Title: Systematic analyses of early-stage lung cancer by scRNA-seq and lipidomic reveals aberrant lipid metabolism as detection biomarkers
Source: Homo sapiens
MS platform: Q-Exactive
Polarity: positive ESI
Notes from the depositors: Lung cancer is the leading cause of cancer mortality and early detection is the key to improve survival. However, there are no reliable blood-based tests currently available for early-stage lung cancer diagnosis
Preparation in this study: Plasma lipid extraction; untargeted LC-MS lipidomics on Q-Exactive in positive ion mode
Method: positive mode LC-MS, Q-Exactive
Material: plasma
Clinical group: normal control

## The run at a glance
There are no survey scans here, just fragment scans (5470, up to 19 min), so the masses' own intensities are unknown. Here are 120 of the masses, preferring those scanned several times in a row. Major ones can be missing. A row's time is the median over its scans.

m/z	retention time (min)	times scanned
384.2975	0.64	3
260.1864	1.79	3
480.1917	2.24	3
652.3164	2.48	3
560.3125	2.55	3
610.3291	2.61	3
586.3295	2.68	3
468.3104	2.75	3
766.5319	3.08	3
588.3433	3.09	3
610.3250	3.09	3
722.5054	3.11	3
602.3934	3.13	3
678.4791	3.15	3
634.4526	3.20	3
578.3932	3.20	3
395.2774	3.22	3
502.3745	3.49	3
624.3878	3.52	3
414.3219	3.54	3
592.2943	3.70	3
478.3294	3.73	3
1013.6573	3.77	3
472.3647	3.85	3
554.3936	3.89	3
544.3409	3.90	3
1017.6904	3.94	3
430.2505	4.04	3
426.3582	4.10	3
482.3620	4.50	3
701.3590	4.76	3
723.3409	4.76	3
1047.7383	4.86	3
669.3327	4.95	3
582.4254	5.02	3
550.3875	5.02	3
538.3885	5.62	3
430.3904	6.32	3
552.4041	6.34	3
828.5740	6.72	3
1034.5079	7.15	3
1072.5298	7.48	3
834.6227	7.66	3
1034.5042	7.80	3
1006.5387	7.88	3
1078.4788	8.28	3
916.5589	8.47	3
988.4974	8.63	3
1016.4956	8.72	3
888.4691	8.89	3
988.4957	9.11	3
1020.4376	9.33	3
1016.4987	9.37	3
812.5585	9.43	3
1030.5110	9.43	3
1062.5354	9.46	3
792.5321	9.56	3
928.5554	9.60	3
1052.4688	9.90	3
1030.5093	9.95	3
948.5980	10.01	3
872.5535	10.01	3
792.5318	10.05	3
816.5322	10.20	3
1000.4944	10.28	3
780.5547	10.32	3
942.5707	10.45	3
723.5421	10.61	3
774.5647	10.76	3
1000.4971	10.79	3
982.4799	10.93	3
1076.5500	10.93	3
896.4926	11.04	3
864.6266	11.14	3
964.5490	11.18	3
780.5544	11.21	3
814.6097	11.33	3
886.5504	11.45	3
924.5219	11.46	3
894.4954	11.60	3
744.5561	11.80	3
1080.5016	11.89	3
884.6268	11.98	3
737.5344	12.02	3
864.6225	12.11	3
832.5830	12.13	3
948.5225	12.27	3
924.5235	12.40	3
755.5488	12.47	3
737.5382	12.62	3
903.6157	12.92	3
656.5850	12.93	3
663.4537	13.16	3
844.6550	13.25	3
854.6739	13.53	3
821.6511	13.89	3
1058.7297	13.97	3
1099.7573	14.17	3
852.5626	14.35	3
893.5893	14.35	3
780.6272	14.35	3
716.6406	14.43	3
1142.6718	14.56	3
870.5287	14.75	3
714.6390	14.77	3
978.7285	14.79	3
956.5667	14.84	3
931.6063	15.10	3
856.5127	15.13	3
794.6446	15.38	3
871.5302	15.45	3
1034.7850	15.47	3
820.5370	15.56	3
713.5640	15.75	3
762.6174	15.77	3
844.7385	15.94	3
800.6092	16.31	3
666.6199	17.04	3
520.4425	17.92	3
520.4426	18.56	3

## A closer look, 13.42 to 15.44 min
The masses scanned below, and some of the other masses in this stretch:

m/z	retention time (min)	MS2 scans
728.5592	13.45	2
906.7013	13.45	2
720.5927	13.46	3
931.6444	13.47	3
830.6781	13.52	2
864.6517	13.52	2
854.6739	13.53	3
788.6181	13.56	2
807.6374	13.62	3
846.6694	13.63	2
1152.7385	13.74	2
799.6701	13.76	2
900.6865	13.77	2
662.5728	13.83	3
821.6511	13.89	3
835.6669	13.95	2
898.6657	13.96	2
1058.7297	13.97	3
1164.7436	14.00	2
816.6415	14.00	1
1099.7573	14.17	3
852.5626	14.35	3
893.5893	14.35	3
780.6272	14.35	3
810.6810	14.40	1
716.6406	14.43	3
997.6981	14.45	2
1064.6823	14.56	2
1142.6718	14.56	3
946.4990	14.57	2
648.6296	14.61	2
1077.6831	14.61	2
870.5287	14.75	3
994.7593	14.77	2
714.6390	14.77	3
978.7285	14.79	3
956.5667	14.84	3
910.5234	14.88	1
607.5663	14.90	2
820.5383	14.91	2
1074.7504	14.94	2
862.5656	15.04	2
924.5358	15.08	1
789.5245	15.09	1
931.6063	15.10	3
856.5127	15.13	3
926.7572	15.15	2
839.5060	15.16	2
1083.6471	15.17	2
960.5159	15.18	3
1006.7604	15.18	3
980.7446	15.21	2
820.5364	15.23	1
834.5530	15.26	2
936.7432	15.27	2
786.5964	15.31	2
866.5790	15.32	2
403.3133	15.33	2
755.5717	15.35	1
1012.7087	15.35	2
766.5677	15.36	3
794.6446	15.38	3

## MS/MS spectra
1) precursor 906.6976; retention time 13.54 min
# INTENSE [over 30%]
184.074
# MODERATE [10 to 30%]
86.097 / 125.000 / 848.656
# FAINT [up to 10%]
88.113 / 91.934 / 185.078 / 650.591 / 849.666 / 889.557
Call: Ion formula probably C53H97NO8P+.
Assigned peaks:
  848.656 = C50H91NO7P+
  125.000 = C2H6O4P+
  86.097 = C5H12N+

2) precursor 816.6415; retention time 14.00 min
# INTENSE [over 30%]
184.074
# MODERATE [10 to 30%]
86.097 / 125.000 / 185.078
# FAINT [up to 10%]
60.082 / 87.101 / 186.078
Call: [M+H]+ of PC 38:1, C46H90NO8P. Confidence 0.98.
Assigned peaks:
  125.000 = C2H6O4P+
  86.097 = C5H12N+
  60.082 = C3H10N+

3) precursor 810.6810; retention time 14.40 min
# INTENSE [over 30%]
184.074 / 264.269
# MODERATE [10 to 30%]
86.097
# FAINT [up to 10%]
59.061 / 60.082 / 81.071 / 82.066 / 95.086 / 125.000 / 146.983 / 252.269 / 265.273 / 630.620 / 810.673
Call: The fragments point to hexosylceramide: HexCer 18:1;O2/24:1, C48H91NO8, [M+H]+.
Assigned peaks:
  630.620 = C42H80NO2+
  264.269 = C18H34N+
  252.269 = C17H34N+

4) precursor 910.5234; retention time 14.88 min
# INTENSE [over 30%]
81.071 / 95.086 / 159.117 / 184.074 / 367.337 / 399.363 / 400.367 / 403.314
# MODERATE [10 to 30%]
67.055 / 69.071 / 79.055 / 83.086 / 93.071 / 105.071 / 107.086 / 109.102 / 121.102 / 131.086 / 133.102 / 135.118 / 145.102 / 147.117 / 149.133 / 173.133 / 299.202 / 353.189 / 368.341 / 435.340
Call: Small ions: 173.133 C13H17+, 159.117 C12H15+, 145.102 C11H13+, 135.118 C10H15+, 133.102 C10H13+, 131.086 C10H11+, 121.102 C9H13+, 109.102 C8H13+, 107.086 C8H11+, 105.071 C8H9+, 95.086 C7H11+, 93.071 C7H9+, 83.086 C6H11+, 81.071 C6H9+, 79.055 C6H7+, 69.071 C5H9+, 67.055 C5H7+. Formula: undetermined. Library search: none.

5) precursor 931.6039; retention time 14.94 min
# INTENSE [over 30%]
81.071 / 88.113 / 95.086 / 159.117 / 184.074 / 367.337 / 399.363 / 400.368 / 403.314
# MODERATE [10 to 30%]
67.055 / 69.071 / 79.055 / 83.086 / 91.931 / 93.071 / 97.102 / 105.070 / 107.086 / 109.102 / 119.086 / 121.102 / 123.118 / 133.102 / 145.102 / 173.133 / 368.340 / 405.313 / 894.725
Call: Small ions: 145.102 C11H13+, 123.118 C9H15+, 121.102 C9H13+, 119.086 C9H11+, 109.102 C8H13+, 107.086 C8H11+, 105.070 C8H9+, 97.102 C7H13+, 95.086 C7H11+, 93.071 C7H9+, 88.113 C5H14N+, 83.086 C6H11+, 81.071 C6H9+, 79.055 C6H7+, 69.071 C5H9+, 67.055 C5H7+. Formula: undetermined. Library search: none.

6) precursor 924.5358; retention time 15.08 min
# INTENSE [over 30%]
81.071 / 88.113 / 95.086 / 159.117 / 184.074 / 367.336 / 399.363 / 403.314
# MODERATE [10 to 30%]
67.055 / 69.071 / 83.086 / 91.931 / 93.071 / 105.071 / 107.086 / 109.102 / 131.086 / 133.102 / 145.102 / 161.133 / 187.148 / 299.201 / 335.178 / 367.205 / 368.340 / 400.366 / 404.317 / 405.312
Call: Small ions: 159.117 C12H15+, 133.102 C10H13+, 131.086 C10H11+, 109.102 C8H13+, 107.086 C8H11+, 105.071 C8H9+, 95.086 C7H11+, 93.071 C7H9+, 88.113 C5H14N+, 83.086 C6H11+, 81.071 C6H9+, 69.071 C5H9+, 67.055 C5H7+. Formula: undetermined. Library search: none.

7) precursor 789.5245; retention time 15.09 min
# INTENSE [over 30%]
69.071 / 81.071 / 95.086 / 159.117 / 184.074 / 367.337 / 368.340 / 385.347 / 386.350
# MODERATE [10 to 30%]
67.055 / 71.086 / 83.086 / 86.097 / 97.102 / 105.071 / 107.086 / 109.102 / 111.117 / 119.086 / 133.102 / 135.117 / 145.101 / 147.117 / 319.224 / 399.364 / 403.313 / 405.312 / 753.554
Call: Losses from the precursor: HCl to 753.554. Small ions: 147.117 C11H15+, 135.117 C10H15+, 133.102 C10H13+, 119.086 C9H11+, 111.117 C8H15+, 109.102 C8H13+, 107.086 C8H11+, 105.071 C8H9+, 97.102 C7H13+, 95.086 C7H11+, 86.097 C5H12N+, 83.086 C6H11+, 81.071 C6H9+, 71.086 C5H11+, 69.071 C5H9+, 67.055 C5H7+. Formula: undetermined. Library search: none.

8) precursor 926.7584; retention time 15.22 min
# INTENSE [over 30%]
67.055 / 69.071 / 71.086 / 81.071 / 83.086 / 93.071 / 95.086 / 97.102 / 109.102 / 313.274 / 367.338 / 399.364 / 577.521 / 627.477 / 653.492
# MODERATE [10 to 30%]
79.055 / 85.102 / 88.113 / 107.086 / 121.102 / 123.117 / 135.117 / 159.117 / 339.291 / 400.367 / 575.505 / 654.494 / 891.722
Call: Losses from the precursor: H2O + NH3 to 891.722. Small ions: 159.117 C12H15+, 135.117 C10H15+, 123.117 C9H15+, 121.102 C9H13+, 109.102 C8H13+, 107.086 C8H11+, 97.102 C7H13+, 95.086 C7H11+, 93.071 C7H9+, 88.113 C5H14N+, 85.102 C6H13+, 83.086 C6H11+, 81.071 C6H9+, 79.055 C6H7+, 71.086 C5H11+, 69.071 C5H9+, 67.055 C5H7+. Formula: undetermined. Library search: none.

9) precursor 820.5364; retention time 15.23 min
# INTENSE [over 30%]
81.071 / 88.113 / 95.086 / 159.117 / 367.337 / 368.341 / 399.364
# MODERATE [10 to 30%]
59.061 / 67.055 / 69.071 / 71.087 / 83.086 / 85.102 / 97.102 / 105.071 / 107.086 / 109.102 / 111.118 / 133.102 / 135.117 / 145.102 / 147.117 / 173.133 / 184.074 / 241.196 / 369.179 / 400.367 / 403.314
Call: Small ions: 135.117 C10H15+, 133.102 C10H13+, 111.118 C8H15+, 109.102 C8H13+, 107.086 C8H11+, 105.071 C8H9+, 97.102 C7H13+, 95.086 C7H11+, 88.113 C5H14N+, 85.102 C6H13+, 83.086 C6H11+, 81.071 C6H9+, 71.087 C5H11+, 69.071 C5H9+, 67.055 C5H7+, 59.061 C2H7N2+. Formula: undetermined. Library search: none.

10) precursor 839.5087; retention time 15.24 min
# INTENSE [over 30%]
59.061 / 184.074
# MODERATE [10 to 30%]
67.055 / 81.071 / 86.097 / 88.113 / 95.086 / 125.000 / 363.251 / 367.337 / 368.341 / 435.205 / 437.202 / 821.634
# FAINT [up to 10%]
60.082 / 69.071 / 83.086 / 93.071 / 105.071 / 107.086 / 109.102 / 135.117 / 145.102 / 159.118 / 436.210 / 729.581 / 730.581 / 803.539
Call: Small ions: 159.118 C12H15+, 109.102 C8H13+, 107.086 C8H11+, 105.071 C8H9+, 95.086 C7H11+, 93.071 C7H9+, 88.113 C5H14N+, 86.097 C5H12N+, 83.086 C6H11+, 81.071 C6H9+, 69.071 C5H9+, 67.055 C5H7+, 60.082 C3H10N+, 59.061 C2H7N2+. Formula: undetermined. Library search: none.

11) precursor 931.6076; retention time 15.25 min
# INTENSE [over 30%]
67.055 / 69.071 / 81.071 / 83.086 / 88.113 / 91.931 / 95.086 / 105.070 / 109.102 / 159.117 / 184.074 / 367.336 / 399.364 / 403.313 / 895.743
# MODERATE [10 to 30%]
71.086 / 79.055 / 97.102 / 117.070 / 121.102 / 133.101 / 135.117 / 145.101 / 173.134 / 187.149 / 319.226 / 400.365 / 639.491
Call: Small ions: 173.134 C13H17+, 159.117 C12H15+, 135.117 C10H15+, 121.102 C9H13+, 117.070 C9H9+, 109.102 C8H13+, 105.070 C8H9+, 97.102 C7H13+, 95.086 C7H11+, 88.113 C5H14N+, 83.086 C6H11+, 81.071 C6H9+, 79.055 C6H7+, 71.086 C5H11+, 69.071 C5H9+, 67.055 C5H7+. Formula: undetermined. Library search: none.

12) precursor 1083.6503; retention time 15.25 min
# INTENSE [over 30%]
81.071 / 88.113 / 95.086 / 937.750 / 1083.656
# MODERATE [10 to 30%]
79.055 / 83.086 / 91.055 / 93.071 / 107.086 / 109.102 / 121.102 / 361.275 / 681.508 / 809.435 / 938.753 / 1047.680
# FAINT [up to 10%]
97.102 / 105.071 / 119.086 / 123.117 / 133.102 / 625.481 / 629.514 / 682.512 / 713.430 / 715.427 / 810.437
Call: Losses from the precursor: HCl to 1047.680. Small ions: 133.102 C10H13+, 123.117 C9H15+, 121.102 C9H13+, 119.086 C9H11+, 109.102 C8H13+, 107.086 C8H11+, 105.071 C8H9+, 97.102 C7H13+, 95.086 C7H11+, 93.071 C7H9+, 91.055 C7H7+, 88.113 C5H14N+, 83.086 C6H11+, 81.071 C6H9+, 79.055 C6H7+. Possible markers: 91.055 (benzyl or tropylium). Formula: undetermined. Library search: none.

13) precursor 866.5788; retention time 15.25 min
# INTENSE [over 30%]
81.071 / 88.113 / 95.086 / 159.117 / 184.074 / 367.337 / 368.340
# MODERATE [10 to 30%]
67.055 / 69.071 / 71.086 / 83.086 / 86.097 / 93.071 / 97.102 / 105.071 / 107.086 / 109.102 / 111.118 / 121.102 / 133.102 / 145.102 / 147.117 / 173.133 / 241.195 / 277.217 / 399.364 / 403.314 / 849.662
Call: Small ions: 147.117 C11H15+, 145.102 C11H13+, 133.102 C10H13+, 121.102 C9H13+, 111.118 C8H15+, 109.102 C8H13+, 107.086 C8H11+, 105.071 C8H9+, 97.102 C7H13+, 95.086 C7H11+, 93.071 C7H9+, 88.113 C5H14N+, 86.097 C5H12N+, 83.086 C6H11+, 81.071 C6H9+, 71.086 C5H11+, 69.071 C5H9+, 67.055 C5H7+. Formula: undetermined. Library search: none.

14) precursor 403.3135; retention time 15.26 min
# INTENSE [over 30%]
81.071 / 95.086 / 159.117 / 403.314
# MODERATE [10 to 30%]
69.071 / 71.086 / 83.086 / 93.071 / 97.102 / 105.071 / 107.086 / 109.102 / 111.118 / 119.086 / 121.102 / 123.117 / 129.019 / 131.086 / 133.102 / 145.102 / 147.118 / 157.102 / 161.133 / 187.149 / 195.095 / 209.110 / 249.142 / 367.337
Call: Losses from the precursor: HCl to 367.337. Small ions: 159.117 C12H15+, 157.102 C12H13+, 147.118 C11H15+, 145.102 C11H13+, 133.102 C10H13+, 131.086 C10H11+, 123.117 C9H15+, 121.102 C9H13+, 119.086 C9H11+, 111.118 C8H15+, 109.102 C8H13+, 107.086 C8H11+, 105.071 C8H9+, 97.102 C7H13+, 95.086 C7H11+, 93.071 C7H9+, 83.086 C6H11+, 81.071 C6H9+, 71.086 C5H11+, 69.071 C5H9+. Formula: undetermined. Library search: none.

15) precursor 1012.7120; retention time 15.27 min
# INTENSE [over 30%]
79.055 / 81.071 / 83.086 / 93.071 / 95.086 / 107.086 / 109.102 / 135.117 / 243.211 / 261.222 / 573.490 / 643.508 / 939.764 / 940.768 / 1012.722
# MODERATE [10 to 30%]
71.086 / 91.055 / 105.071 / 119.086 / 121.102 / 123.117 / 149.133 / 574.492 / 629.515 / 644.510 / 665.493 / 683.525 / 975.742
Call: Small ions: 135.117 C10H15+, 123.117 C9H15+, 121.102 C9H13+, 119.086 C9H11+, 109.102 C8H13+, 107.086 C8H11+, 105.071 C8H9+, 95.086 C7H11+, 93.071 C7H9+, 91.055 C7H7+, 83.086 C6H11+, 81.071 C6H9+, 79.055 C6H7+, 71.086 C5H11+. Possible markers: 91.055 (benzyl or tropylium). Formula: undetermined. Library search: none.

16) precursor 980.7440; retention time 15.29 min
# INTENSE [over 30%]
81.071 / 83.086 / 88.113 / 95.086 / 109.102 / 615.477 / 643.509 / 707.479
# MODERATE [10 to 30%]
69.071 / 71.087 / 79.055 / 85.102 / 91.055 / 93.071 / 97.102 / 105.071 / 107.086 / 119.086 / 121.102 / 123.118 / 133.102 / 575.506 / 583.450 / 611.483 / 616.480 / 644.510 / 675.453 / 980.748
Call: Small ions: 133.102 C10H13+, 123.118 C9H15+, 121.102 C9H13+, 119.086 C9H11+, 109.102 C8H13+, 107.086 C8H11+, 105.071 C8H9+, 97.102 C7H13+, 95.086 C7H11+, 93.071 C7H9+, 91.055 C7H7+, 88.113 C5H14N+, 85.102 C6H13+, 83.086 C6H11+, 81.071 C6H9+, 79.055 C6H7+, 71.087 C5H11+, 69.071 C5H9+. Possible markers: 91.055 (benzyl or tropylium). Formula: undetermined. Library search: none.

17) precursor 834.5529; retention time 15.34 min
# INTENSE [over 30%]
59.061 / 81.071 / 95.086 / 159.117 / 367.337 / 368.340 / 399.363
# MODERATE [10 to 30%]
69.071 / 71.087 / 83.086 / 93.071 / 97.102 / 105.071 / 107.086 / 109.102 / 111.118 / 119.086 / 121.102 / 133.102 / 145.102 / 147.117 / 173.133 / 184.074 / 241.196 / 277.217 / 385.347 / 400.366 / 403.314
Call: Small ions: 147.117 C11H15+, 133.102 C10H13+, 121.102 C9H13+, 119.086 C9H11+, 111.118 C8H15+, 109.102 C8H13+, 107.086 C8H11+, 105.071 C8H9+, 97.102 C7H13+, 95.086 C7H11+, 93.071 C7H9+, 83.086 C6H11+, 81.071 C6H9+, 71.087 C5H11+, 69.071 C5H9+, 59.061 C2H7N2+. Formula: undetermined. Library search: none.

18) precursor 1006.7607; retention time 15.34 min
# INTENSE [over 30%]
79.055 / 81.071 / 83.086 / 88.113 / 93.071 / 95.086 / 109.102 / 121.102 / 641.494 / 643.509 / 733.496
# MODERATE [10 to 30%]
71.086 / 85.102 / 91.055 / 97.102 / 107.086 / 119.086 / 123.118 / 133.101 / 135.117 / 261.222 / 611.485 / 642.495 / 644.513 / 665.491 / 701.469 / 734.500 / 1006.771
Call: Small ions: 123.118 C9H15+, 121.102 C9H13+, 119.086 C9H11+, 109.102 C8H13+, 107.086 C8H11+, 97.102 C7H13+, 95.086 C7H11+, 93.071 C7H9+, 91.055 C7H7+, 88.113 C5H14N+, 85.102 C6H13+, 83.086 C6H11+, 81.071 C6H9+, 79.055 C6H7+, 71.086 C5H11+. Possible markers: 91.055 (benzyl or tropylium). Formula: undetermined. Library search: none.

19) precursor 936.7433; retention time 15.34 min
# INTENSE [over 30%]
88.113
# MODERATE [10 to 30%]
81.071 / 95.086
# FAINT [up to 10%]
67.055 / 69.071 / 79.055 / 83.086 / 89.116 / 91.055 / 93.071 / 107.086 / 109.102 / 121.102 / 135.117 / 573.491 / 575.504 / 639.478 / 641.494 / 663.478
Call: Small ions: 109.102 C8H13+, 95.086 C7H11+, 93.071 C7H9+, 88.113 C5H14N+, 81.071 C6H9+, 79.055 C6H7+, 67.055 C5H7+. Formula: undetermined. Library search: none.

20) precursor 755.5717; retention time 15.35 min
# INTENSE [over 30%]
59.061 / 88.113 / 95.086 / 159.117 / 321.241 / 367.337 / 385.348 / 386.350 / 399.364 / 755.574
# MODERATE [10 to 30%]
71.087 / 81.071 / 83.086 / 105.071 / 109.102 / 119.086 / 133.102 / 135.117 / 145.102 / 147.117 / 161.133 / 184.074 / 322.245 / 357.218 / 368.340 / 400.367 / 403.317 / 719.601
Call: Losses from the precursor: HCl to 719.601. Small ions: 147.117 C11H15+, 135.117 C10H15+, 133.102 C10H13+, 119.086 C9H11+, 109.102 C8H13+, 105.071 C8H9+, 95.086 C7H11+, 88.113 C5H14N+, 83.086 C6H11+, 81.071 C6H9+, 71.087 C5H11+, 59.061 C2H7N2+. Formula: undetermined. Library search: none.

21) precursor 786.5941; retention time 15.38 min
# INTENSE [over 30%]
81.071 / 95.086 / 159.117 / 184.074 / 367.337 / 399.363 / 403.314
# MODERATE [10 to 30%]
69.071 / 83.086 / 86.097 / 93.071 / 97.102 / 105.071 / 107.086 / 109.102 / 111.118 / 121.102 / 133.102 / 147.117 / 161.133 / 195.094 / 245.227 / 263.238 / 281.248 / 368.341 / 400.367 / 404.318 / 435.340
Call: Small ions: 161.133 C12H17+, 147.117 C11H15+, 133.102 C10H13+, 121.102 C9H13+, 111.118 C8H15+, 109.102 C8H13+, 107.086 C8H11+, 105.071 C8H9+, 97.102 C7H13+, 95.086 C7H11+, 93.071 C7H9+, 86.097 C5H12N+, 83.086 C6H11+, 81.071 C6H9+, 69.071 C5H9+. Formula: undetermined. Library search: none.

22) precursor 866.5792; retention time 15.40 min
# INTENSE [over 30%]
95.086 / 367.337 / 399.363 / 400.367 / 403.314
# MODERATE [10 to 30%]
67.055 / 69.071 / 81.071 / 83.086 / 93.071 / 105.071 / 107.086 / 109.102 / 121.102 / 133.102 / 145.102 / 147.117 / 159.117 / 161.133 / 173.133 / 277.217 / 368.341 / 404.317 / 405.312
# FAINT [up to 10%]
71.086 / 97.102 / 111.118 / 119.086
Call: Small ions: 161.133 C12H17+, 159.117 C12H15+, 133.102 C10H13+, 121.102 C9H13+, 119.086 C9H11+, 111.118 C8H15+, 109.102 C8H13+, 107.086 C8H11+, 105.071 C8H9+, 97.102 C7H13+, 95.086 C7H11+, 93.071 C7H9+, 83.086 C6H11+, 81.071 C6H9+, 71.086 C5H11+, 69.071 C5H9+, 67.055 C5H7+. Formula: undetermined. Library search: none.

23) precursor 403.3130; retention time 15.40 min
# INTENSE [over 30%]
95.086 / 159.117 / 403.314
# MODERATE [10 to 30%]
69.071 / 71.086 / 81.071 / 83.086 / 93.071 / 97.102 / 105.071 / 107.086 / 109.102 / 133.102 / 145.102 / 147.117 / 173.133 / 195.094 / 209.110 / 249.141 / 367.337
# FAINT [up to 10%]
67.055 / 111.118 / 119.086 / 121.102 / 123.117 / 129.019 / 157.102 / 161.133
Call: Losses from the precursor: HCl to 367.337. Small ions: 147.117 C11H15+, 133.102 C10H13+, 123.117 C9H15+, 121.102 C9H13+, 119.086 C9H11+, 111.118 C8H15+, 109.102 C8H13+, 107.086 C8H11+, 105.071 C8H9+, 97.102 C7H13+, 95.086 C7H11+, 93.071 C7H9+, 83.086 C6H11+, 81.071 C6H9+, 71.086 C5H11+, 69.071 C5H9+, 67.055 C5H7+. Candidate ion formulas, none certain: C28H39N2+ 0.12. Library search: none.

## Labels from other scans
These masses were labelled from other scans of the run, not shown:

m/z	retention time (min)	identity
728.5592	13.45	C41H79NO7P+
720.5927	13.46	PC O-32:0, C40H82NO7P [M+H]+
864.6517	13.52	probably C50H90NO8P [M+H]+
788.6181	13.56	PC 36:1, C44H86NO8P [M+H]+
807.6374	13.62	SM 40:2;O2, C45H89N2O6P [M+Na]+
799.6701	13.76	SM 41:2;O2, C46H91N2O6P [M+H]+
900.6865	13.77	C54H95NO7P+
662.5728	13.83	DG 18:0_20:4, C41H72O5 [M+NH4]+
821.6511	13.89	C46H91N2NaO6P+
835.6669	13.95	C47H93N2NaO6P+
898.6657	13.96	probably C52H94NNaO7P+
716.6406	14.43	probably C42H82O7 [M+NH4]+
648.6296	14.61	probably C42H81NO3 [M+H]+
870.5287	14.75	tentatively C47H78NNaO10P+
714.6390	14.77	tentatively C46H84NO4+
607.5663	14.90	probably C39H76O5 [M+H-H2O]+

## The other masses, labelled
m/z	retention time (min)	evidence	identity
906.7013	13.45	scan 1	tentatively C53H97NO8P+
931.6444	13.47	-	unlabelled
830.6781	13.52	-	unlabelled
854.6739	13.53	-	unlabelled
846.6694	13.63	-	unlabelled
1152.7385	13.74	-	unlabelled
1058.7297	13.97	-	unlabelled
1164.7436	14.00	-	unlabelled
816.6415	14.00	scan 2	PC 38:1, C46H90NO8P [M+H]+
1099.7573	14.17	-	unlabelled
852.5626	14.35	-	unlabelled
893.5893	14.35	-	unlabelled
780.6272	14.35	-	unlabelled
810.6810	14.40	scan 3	HexCer 18:1;O2/24:1, C48H91NO8 [M+H]+
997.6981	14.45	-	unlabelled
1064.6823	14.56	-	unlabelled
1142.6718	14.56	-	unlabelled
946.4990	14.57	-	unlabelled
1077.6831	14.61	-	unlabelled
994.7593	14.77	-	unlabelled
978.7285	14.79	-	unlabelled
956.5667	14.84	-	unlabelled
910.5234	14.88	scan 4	unlabelled
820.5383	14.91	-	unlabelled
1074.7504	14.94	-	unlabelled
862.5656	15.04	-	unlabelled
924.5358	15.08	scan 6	unlabelled
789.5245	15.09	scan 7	unlabelled
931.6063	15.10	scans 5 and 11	unlabelled
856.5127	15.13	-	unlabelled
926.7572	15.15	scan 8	unlabelled
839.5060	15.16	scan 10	unlabelled
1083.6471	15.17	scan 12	unlabelled
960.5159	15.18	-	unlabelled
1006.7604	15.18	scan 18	unlabelled
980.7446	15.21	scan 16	unlabelled
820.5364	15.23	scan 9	unlabelled
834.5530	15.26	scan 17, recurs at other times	unlabelled (perhaps background, or a peak's tail)
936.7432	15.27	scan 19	unlabelled
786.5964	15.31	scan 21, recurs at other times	unlabelled (perhaps background, or a peak's tail)
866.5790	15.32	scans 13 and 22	unlabelled
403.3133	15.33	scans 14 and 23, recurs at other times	unlabelled (perhaps background, or a peak's tail)
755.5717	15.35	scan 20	unlabelled
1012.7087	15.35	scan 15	unlabelled
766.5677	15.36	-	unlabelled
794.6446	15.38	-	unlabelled